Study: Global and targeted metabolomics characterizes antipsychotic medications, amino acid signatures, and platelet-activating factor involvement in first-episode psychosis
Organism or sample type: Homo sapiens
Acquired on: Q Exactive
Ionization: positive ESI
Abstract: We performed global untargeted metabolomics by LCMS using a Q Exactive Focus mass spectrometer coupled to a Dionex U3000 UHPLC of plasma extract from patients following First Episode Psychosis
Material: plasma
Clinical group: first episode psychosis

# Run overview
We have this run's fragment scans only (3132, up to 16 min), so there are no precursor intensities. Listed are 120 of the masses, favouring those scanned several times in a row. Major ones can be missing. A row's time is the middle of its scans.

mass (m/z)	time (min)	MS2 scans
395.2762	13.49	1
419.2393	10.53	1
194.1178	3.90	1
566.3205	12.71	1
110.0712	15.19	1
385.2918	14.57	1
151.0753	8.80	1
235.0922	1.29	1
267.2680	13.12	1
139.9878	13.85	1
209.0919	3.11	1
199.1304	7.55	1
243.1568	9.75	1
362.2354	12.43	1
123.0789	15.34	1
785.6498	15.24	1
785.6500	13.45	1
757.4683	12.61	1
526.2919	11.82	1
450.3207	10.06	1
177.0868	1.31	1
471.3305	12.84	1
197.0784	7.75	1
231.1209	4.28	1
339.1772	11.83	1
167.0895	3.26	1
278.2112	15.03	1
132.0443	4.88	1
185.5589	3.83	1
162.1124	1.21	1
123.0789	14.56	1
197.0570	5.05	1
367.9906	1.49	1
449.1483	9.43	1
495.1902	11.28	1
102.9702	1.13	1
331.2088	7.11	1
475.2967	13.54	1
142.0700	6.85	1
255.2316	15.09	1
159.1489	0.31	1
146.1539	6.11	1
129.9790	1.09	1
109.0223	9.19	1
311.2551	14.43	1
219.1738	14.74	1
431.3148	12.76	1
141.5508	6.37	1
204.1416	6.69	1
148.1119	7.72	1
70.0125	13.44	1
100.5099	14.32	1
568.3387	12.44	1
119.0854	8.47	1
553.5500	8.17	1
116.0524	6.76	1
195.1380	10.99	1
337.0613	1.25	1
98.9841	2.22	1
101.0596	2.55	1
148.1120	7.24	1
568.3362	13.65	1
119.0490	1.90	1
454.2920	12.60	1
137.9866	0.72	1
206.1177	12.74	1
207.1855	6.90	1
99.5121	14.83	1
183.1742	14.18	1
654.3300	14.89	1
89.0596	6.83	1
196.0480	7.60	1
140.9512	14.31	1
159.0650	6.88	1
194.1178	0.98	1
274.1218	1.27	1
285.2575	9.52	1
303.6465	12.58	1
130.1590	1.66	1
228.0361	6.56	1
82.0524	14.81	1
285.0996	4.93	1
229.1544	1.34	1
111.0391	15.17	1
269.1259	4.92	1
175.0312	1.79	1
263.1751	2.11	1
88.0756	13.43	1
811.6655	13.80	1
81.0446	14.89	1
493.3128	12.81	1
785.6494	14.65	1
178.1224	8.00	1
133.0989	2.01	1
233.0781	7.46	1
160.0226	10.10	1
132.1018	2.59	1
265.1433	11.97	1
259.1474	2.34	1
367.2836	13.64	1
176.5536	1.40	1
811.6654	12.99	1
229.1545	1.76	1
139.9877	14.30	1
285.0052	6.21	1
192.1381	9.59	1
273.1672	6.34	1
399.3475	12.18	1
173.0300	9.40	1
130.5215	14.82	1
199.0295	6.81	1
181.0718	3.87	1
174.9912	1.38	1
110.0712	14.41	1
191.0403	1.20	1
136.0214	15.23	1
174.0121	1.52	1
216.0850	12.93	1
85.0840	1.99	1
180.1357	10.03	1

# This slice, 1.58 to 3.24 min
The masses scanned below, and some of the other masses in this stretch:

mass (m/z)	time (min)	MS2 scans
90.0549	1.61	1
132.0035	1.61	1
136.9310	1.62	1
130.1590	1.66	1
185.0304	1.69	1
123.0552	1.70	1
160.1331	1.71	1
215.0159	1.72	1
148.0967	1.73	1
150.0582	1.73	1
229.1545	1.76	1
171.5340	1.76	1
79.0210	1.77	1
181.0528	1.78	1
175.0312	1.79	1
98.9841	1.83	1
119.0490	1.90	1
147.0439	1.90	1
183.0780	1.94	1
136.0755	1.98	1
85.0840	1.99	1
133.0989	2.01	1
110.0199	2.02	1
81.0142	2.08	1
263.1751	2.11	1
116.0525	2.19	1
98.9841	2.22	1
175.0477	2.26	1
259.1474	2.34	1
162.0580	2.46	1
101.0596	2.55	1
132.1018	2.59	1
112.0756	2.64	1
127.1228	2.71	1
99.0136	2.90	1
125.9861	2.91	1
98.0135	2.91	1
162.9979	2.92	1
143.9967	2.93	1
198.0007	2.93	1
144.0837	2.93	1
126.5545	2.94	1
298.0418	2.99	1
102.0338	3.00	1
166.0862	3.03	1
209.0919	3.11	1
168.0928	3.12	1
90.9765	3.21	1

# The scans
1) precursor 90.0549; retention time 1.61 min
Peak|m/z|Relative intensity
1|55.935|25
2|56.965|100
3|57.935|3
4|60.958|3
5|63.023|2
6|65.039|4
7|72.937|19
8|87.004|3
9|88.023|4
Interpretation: Tentative composition C3H8NO2+. Some main peaks are unassigned, so the spectrum may be mixed.

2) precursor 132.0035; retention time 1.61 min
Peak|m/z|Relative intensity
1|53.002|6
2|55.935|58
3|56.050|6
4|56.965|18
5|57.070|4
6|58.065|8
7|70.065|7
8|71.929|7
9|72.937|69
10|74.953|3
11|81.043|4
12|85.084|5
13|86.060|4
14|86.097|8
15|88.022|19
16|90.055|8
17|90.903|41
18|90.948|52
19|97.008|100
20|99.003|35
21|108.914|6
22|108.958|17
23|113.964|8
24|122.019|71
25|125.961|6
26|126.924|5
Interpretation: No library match. Formula: undetermined.

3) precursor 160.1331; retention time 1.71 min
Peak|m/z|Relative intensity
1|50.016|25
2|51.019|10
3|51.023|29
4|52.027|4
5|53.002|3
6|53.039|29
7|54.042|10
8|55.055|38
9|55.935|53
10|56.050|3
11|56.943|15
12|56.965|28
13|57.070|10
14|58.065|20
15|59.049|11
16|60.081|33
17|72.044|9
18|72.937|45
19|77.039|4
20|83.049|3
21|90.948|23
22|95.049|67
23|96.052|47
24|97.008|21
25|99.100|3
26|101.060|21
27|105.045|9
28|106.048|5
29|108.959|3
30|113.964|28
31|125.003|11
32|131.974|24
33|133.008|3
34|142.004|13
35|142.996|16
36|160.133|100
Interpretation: Assigned ions: 60.081 C3H10N+, 55.055 C4H7+, 53.039 C4H5+. Tentative composition C8H18NO2+. Some main peaks are unassigned, so the spectrum may be mixed.

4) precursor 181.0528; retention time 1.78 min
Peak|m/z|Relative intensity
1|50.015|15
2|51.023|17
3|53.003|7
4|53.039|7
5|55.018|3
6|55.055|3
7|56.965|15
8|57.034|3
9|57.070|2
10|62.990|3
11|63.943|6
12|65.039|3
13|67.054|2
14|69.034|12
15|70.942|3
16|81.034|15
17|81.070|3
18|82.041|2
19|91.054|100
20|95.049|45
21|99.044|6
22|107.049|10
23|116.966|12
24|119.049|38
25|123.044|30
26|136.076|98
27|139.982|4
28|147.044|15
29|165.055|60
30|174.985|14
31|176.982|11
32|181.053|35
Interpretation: Tentative composition C6H13O4S+. This spectrum alone may not be enough to confirm it. Some main peaks are unassigned, so the spectrum may be mixed.

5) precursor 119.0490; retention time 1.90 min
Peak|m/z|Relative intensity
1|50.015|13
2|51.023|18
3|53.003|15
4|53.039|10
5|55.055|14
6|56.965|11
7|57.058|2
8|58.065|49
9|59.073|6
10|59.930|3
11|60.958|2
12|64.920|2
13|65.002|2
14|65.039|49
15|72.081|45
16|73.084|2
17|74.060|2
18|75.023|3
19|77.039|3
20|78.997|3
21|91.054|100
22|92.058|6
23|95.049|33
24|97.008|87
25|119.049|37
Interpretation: Fragments: 91.054 C7H7+, 65.039 C5H5+, 53.039 C4H5+, 53.003 C3HO+, 51.023 C4H3+. Composition C8H7O+; not identified further. May be an in-source fragment.

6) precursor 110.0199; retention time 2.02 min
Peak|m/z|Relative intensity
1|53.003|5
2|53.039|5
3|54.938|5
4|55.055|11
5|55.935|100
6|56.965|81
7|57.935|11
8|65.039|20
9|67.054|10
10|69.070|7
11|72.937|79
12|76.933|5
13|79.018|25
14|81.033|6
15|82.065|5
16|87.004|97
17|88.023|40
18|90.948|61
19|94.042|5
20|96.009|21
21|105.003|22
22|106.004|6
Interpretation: Reads as inorganic or metal-containing ion.

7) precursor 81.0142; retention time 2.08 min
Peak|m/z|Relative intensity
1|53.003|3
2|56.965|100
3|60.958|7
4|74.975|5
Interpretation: Reads as inorganic or metal-containing ion.

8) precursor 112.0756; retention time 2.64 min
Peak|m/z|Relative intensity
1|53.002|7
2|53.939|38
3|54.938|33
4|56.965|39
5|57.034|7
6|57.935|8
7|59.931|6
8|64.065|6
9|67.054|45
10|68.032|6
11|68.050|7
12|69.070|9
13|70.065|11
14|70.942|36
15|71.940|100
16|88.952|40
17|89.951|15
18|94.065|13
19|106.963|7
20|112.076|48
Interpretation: Fragment formulas: 94.065 C6H8N+, 70.065 C4H8N+, 69.070 C5H9+, 67.054 C5H7+. Composition C6H10NO+; not identified further. Some main peaks are unassigned, so the spectrum may be mixed.

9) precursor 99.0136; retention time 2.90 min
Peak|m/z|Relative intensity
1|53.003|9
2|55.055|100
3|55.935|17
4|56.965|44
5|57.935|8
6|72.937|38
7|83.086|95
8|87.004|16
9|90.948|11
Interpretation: Reads as inorganic or metal-containing ion. This scan alone may not settle the call.

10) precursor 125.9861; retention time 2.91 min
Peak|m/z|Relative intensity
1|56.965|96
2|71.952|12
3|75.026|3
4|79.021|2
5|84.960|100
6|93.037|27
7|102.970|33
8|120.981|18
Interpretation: Reads as inorganic or metal-containing ion.

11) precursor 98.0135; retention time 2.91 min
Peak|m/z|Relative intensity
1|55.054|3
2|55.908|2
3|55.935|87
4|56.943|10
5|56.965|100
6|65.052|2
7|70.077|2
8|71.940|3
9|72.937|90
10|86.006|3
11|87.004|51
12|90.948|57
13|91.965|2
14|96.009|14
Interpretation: Reads as inorganic or metal-containing ion.

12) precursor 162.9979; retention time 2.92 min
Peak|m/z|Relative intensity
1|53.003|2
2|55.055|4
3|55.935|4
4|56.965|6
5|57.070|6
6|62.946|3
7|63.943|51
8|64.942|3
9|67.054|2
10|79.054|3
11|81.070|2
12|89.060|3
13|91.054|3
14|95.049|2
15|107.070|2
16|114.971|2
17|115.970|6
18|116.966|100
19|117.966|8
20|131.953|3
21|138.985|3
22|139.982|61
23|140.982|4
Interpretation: Reads as inorganic or metal-containing ion.

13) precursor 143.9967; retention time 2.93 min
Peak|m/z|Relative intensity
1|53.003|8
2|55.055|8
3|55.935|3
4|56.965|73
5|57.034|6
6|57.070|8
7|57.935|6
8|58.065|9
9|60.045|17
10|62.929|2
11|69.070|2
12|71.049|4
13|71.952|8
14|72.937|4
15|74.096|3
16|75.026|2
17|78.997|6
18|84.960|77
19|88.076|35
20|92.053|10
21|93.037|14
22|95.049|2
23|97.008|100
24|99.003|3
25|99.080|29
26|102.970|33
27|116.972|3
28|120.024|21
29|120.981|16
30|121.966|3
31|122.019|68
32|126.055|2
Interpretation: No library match. Formula: undetermined.

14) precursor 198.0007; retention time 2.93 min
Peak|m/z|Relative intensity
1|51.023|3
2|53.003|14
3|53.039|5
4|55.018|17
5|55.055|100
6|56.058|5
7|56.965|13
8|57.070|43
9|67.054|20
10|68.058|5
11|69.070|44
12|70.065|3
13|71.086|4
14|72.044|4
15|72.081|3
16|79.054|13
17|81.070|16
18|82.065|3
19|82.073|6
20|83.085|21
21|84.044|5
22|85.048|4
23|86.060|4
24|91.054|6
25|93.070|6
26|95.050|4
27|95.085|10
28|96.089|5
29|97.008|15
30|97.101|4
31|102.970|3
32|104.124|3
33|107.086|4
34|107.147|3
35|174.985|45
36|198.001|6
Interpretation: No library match. Formula: undetermined.

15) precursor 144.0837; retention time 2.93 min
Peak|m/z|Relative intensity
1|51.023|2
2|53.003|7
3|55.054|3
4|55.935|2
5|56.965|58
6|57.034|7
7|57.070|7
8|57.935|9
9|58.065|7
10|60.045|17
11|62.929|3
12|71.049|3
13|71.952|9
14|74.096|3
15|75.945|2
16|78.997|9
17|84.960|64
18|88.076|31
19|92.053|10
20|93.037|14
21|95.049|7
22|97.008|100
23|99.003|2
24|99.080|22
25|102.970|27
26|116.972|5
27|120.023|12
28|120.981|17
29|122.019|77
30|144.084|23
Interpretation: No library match. Formula: undetermined. Fragments with one fitting formula: 58.065 C3H8N+, 57.070 C4H9+.

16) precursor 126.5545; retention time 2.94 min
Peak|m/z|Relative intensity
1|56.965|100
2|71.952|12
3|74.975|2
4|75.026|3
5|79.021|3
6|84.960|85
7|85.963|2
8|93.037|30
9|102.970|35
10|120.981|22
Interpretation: Reads as inorganic or metal-containing ion.

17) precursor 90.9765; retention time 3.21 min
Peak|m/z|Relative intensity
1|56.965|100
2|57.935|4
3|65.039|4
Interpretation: Reads as salt cluster ion.

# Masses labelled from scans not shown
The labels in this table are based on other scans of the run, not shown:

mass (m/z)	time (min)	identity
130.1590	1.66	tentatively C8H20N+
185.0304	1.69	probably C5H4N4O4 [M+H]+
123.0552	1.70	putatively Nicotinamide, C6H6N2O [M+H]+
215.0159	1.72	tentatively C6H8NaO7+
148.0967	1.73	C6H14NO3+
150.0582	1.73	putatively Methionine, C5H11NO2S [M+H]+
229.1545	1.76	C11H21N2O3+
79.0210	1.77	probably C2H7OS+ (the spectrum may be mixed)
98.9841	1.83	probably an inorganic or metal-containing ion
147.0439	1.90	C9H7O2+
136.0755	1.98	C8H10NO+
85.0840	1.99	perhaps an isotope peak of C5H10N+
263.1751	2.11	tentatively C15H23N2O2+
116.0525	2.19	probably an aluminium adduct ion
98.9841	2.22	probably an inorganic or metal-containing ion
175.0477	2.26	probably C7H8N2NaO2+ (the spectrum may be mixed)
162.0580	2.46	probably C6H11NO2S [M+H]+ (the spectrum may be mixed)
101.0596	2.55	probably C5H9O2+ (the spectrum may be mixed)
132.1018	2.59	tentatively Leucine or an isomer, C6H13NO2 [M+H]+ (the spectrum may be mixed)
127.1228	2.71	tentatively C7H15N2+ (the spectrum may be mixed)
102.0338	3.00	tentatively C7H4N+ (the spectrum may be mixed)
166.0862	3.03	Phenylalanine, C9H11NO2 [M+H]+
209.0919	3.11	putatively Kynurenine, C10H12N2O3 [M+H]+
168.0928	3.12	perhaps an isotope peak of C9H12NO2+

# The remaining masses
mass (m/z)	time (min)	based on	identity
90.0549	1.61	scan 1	tentatively C3H8NO2+ (the spectrum may be mixed)
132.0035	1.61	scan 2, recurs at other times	not assigned (perhaps background, or a peak's tail)
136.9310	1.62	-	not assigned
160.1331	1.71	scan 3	tentatively C8H18NO2+ (the spectrum may be mixed)
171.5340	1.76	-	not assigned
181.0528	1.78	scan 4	tentatively C6H13O4S+ (the spectrum may be mixed)
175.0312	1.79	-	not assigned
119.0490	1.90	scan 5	probably C8H7O+
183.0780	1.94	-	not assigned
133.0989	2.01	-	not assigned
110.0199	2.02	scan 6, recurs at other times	probably an inorganic or metal-containing ion (perhaps background, or a peak's tail)
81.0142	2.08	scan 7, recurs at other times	probably an inorganic or metal-containing ion (perhaps background, or a peak's tail)
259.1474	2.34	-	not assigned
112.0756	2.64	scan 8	probably C6H10NO+ (the spectrum may be mixed)
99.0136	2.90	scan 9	probably an inorganic or metal-containing ion
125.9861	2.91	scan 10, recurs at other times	probably an inorganic or metal-containing ion (perhaps background, or a peak's tail)
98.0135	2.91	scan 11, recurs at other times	probably an inorganic or metal-containing ion (perhaps background, or a peak's tail)
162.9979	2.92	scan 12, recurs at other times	probably an inorganic or metal-containing ion (perhaps background, or a peak's tail)
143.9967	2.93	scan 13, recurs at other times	not assigned (perhaps background, or a peak's tail)
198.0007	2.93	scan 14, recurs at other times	not assigned (perhaps background, or a peak's tail)
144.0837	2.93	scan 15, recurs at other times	not assigned (perhaps background, or a peak's tail)
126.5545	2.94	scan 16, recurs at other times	probably an inorganic or metal-containing ion (perhaps background, or a peak's tail)
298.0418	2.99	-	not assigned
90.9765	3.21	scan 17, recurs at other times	probably a salt cluster ion (perhaps background, or a peak's tail)